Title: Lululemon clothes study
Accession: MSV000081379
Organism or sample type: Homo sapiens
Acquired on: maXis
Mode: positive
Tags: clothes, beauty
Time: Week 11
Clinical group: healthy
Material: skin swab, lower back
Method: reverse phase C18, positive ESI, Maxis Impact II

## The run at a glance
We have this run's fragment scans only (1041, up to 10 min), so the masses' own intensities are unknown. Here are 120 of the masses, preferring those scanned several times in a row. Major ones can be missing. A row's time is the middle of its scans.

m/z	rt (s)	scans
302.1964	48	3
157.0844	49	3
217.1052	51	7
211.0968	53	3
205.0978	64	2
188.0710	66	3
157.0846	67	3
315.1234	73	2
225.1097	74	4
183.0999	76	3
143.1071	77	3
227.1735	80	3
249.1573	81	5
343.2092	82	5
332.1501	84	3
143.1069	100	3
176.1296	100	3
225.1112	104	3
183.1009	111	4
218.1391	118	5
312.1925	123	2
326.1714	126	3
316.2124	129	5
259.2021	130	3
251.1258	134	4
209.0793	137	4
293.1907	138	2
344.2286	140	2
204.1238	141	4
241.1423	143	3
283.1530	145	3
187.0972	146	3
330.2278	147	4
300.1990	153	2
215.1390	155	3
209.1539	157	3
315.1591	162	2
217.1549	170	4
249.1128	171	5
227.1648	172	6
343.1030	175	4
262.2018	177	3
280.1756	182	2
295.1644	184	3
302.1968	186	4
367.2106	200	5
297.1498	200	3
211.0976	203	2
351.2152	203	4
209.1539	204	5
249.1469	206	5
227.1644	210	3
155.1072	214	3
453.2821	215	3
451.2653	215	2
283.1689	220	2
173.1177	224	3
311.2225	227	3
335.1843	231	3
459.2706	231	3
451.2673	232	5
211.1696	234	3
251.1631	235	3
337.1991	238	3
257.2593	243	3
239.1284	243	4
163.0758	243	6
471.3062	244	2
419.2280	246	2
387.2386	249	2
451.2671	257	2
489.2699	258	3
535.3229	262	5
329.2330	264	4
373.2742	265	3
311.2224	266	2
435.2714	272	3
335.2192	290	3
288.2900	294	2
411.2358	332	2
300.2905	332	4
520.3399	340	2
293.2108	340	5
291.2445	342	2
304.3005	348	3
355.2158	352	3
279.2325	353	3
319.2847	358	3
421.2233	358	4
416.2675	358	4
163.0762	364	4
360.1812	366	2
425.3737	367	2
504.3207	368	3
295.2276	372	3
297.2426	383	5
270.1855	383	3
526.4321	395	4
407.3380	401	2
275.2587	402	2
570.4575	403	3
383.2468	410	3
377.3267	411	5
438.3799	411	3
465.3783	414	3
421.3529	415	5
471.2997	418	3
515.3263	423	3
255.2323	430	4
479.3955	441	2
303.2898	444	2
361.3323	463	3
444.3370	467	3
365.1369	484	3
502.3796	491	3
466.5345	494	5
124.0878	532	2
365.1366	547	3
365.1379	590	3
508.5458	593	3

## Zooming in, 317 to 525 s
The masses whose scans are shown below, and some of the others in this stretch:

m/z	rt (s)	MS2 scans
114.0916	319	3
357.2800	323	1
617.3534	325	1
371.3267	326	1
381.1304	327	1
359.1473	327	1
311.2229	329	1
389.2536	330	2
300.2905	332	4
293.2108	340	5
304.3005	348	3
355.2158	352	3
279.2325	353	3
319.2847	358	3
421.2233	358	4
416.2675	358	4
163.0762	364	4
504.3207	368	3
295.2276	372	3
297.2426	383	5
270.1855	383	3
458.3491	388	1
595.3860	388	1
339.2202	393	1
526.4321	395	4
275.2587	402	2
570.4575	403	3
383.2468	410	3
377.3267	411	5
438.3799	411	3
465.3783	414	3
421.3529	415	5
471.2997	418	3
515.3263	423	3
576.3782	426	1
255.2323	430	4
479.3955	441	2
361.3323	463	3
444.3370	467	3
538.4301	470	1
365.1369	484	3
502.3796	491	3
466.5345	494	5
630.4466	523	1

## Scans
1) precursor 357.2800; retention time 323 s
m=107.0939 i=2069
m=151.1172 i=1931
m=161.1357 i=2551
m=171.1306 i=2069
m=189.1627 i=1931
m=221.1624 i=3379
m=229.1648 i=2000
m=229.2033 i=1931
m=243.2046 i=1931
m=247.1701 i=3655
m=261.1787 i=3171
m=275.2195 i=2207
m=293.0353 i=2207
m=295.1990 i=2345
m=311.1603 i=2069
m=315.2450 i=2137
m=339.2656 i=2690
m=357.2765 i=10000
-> Best ion formula, uncertain: C24H37O2+. A better scan would help confirm this. Much of the strong signal is not assigned to this ion.

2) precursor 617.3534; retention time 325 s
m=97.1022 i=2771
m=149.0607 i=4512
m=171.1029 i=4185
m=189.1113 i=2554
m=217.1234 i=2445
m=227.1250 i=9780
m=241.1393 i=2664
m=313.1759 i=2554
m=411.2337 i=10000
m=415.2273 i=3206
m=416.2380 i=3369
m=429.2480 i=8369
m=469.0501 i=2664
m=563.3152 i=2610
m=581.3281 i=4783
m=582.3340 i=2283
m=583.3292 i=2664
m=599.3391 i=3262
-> Best ion formula, uncertain: C31H53O12+.
Peaks: 97.1022: C7H13+; 149.0607: C9H9O2+; 171.1029: C9H15O3+; 189.1113: C9H17O4+; 217.1234: C14H17O2+; 411.2337: C22H35O7+; 429.2480: C22H37O8+ (loss of C9H16O4); 563.3152: C31H47O9+ (loss of 3 H2O); 581.3281: C31H49O10+ (loss of 2 H2O); 599.3391: C31H51O11+ (loss of H2O)

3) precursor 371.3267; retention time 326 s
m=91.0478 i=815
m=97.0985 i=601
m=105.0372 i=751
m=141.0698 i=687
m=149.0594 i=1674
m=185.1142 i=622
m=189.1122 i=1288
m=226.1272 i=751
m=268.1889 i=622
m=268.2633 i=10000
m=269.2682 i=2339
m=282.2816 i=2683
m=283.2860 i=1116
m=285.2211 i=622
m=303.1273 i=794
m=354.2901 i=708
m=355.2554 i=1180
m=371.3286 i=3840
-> The ion is C21H43N2O3+. A better scan would help confirm this.
Peaks: 141.0698: C11H9+; 149.0594: C9H9O2+; 268.2633: C17H34NO+ (loss of C4H9NO2); 282.2816: C18H36NO+ (loss of C3H7NO2); 371.3286: C21H43N2O3+ (precursor)

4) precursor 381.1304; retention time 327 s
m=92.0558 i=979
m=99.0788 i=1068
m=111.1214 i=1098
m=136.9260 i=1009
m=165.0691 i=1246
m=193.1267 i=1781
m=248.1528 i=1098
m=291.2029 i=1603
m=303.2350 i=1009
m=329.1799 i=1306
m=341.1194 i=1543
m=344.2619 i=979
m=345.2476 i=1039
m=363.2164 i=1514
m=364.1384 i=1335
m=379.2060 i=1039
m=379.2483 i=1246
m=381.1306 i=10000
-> Best ion formula, uncertain: C20H22NaO6+. Another ion of the same compound would help confirm this. Much of the strong signal is not assigned to this ion.

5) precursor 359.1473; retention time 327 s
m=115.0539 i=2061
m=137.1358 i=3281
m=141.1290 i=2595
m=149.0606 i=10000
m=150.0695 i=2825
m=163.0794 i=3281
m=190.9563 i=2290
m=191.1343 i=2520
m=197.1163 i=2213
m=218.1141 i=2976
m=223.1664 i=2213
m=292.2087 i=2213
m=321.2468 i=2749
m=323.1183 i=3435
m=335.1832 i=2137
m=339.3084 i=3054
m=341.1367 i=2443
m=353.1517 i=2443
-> Best ion formula, uncertain: C20H23O6+. A better scan would help confirm this. Much of the strong signal is not assigned to this ion.

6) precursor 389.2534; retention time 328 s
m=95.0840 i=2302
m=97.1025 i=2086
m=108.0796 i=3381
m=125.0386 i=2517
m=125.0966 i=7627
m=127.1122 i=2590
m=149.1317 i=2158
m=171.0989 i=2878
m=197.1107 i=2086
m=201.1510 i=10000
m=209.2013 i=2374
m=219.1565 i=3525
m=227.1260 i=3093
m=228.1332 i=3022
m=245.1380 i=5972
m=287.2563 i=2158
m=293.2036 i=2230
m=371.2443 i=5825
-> Best ion formula, uncertain: C20H37O7+.
Peaks: 95.0840: C7H11+; 97.1025: C7H13+; 125.0966: C8H13O+; 127.1122: C8H15O+; 149.1317: C11H17+; 201.1510: C11H21O3+ (loss of C9H16O4); 227.1260: C12H19O4+ (loss of C8H18O3); 245.1380: C12H21O5+ (loss of C8H16O2); 287.2563: C17H35O3+ (loss of C3H2O4); 371.2443: C20H35O6+ (loss of H2O)

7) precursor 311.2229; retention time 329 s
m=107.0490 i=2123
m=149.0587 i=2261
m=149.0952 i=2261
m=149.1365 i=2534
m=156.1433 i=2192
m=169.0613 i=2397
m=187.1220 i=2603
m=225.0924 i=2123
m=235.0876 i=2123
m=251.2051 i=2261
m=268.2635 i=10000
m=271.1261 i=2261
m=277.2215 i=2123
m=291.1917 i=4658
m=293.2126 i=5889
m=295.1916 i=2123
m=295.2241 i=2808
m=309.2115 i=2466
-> Best ion formula, uncertain: C18H31O4+. A better scan would help confirm this. Much of the strong signal is not assigned to this ion.

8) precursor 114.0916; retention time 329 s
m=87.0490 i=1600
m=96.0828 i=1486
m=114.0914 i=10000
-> The ion is C6H12NO+. A better scan would help confirm this.

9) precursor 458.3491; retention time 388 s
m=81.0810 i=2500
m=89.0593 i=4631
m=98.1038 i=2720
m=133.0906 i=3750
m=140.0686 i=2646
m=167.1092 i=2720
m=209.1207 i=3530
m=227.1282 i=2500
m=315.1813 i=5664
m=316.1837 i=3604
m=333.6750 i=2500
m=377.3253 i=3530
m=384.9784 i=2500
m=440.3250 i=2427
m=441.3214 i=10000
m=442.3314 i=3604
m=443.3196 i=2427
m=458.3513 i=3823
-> Mass differences fit NH3 to 441.3214. By mass alone: 89.0593 C4H9O2+. Often a marker: 89.0593 (polyethylene glycol unit); isomers are possible. Candidate ion formulas, none certain: C25H48NO6+, score 0.46.

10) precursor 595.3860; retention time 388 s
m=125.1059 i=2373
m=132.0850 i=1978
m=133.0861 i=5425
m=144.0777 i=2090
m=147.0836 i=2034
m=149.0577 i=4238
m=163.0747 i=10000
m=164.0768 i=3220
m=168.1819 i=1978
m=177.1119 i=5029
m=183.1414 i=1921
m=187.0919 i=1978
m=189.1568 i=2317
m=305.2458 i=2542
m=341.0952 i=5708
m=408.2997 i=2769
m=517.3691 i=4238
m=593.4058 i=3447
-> Best ion formula, uncertain: C31H56NaO9+. Another ion of the same compound would help confirm this.

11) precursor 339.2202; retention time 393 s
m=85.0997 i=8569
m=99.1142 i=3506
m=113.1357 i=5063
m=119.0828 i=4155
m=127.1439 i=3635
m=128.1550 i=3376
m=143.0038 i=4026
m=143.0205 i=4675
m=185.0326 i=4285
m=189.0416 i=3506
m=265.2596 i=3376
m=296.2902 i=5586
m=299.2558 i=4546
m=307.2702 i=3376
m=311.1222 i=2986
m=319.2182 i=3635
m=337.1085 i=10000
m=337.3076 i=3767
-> By mass alone: 85.0997 C6H13+.

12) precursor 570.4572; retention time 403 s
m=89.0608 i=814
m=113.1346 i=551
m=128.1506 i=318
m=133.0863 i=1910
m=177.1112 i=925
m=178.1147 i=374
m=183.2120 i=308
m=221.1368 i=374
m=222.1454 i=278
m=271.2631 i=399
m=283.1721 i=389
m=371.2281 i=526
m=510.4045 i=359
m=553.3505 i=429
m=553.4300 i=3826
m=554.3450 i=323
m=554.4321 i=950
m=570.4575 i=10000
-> Ion C29H64NO9+, likely [M+NH4]+ of C29H60O9; structure open. Likely class: Organooxygen compounds.
Chance of each structure for C29H60O9 [M+NH4]+: 0.33 CCCCCCCCCCCCCOCCOCCOCCOCCOCCOCCOCCOCCO; 0.07 CC(C)CCCCCCCCCCOCCOCCOCCOCCOCCOCCOCCOCCO; 0.60 none of these
Peaks: 89.0608: C4H9O2+; 133.0863: C6H13O3+; 177.1112: C8H17O4+; 183.2120: C13H27+; 221.1368: C10H21O5+; 271.2631: C17H35O2+; 371.2281: C16H35O9+ (loss of C13H29N); 510.4045: C26H56NO8+ (loss of C3H8O); 553.4300: C29H61O9+ (loss of NH3); 570.4575: C29H64NO9+ (precursor)

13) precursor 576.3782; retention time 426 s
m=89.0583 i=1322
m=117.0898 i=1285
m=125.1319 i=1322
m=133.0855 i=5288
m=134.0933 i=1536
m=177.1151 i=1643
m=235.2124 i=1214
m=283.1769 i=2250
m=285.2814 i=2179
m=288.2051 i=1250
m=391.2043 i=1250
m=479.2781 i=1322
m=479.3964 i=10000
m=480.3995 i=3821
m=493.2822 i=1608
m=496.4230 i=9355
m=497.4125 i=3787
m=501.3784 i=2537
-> Mass differences fit SO3 to 496.4230. By mass alone: 125.1319 C9H17+, 89.0583 C4H9O2+.

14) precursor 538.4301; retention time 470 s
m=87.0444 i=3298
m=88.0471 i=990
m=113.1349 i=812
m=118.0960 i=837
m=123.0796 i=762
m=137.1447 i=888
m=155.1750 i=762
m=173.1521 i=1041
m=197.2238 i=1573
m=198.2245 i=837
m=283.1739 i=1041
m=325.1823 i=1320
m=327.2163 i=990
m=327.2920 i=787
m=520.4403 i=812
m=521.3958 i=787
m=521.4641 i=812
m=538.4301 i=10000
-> By mass alone: 118.0960 C4H12N3O+, 87.0444 C4H7O2+.

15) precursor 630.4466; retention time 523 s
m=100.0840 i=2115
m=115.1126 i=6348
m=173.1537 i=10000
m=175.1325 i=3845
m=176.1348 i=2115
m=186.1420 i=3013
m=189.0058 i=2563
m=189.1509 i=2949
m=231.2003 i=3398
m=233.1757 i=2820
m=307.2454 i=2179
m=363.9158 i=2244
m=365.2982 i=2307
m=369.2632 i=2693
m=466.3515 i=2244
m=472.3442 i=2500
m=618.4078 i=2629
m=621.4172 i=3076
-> Candidate ion formulas, none certain: C32H66NNaO7P+, score 0.16.

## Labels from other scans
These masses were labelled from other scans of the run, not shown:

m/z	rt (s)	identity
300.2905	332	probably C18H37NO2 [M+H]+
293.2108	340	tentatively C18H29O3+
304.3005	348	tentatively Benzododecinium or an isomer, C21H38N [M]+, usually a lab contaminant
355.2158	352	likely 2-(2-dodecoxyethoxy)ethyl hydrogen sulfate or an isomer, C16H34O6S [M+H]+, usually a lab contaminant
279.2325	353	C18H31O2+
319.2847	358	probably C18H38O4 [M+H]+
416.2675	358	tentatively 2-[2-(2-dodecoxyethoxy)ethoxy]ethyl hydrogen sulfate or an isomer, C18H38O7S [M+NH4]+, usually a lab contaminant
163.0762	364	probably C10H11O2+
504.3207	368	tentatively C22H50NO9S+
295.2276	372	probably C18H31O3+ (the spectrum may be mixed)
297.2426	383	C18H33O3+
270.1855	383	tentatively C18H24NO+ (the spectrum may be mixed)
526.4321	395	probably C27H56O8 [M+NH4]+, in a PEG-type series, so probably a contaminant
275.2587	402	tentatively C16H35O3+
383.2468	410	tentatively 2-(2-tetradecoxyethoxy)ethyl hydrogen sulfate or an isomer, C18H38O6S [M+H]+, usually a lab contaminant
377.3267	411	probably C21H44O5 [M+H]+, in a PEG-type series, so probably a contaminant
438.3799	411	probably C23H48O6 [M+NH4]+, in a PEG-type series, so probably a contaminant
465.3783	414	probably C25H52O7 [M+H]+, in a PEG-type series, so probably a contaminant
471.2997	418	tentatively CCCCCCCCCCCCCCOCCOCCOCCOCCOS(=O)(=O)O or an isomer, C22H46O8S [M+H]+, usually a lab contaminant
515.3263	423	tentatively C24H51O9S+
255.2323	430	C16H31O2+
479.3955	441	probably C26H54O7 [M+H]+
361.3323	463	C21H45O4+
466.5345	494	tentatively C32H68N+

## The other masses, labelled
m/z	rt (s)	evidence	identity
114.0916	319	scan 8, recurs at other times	probably C6H12NO+ (perhaps background, or a peak's tail)
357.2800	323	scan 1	tentatively C24H37O2+ (the spectrum may be mixed)
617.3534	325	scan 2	tentatively C31H53O12+
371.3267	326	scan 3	probably C21H43N2O3+
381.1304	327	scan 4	tentatively C20H22NaO6+ (the spectrum may be mixed)
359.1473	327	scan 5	tentatively C20H23O6+ (the spectrum may be mixed)
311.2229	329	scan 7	tentatively C18H31O4+ (the spectrum may be mixed)
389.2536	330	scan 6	tentatively C20H37O7+
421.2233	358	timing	probably [M+Na]+ of the molecule that gives 416.2675 (C18H38O7S), usually a lab contaminant
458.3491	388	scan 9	unlabelled
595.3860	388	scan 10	tentatively C31H56NaO9+
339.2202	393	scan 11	unlabelled
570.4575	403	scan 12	probably C29H60O9 [M+NH4]+, in a PEG-type series, so probably a contaminant
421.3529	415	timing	probably [M+H]+ of the molecule that gives 438.3799 (C23H48O6), in a PEG-type series, so probably a contaminant
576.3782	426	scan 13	unlabelled
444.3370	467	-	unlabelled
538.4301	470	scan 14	unlabelled
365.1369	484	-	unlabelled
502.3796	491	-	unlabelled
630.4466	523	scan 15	unlabelled

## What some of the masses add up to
- At 358 s, 2 masses probably come from one molecule, tentatively 2-[2-(2-dodecoxyethoxy)ethoxy]ethyl hydrogen sulfate or an isomer (C18H38O7S), usually a lab contaminant: 416.2675 [M+NH4]+ and 421.2233 [M+Na]+.
- At 411 s, 2 masses probably come from one molecule, C23H48O6, in a PEG-type series, so probably a contaminant: 438.3799 [M+NH4]+ and 421.3529 [M+H]+.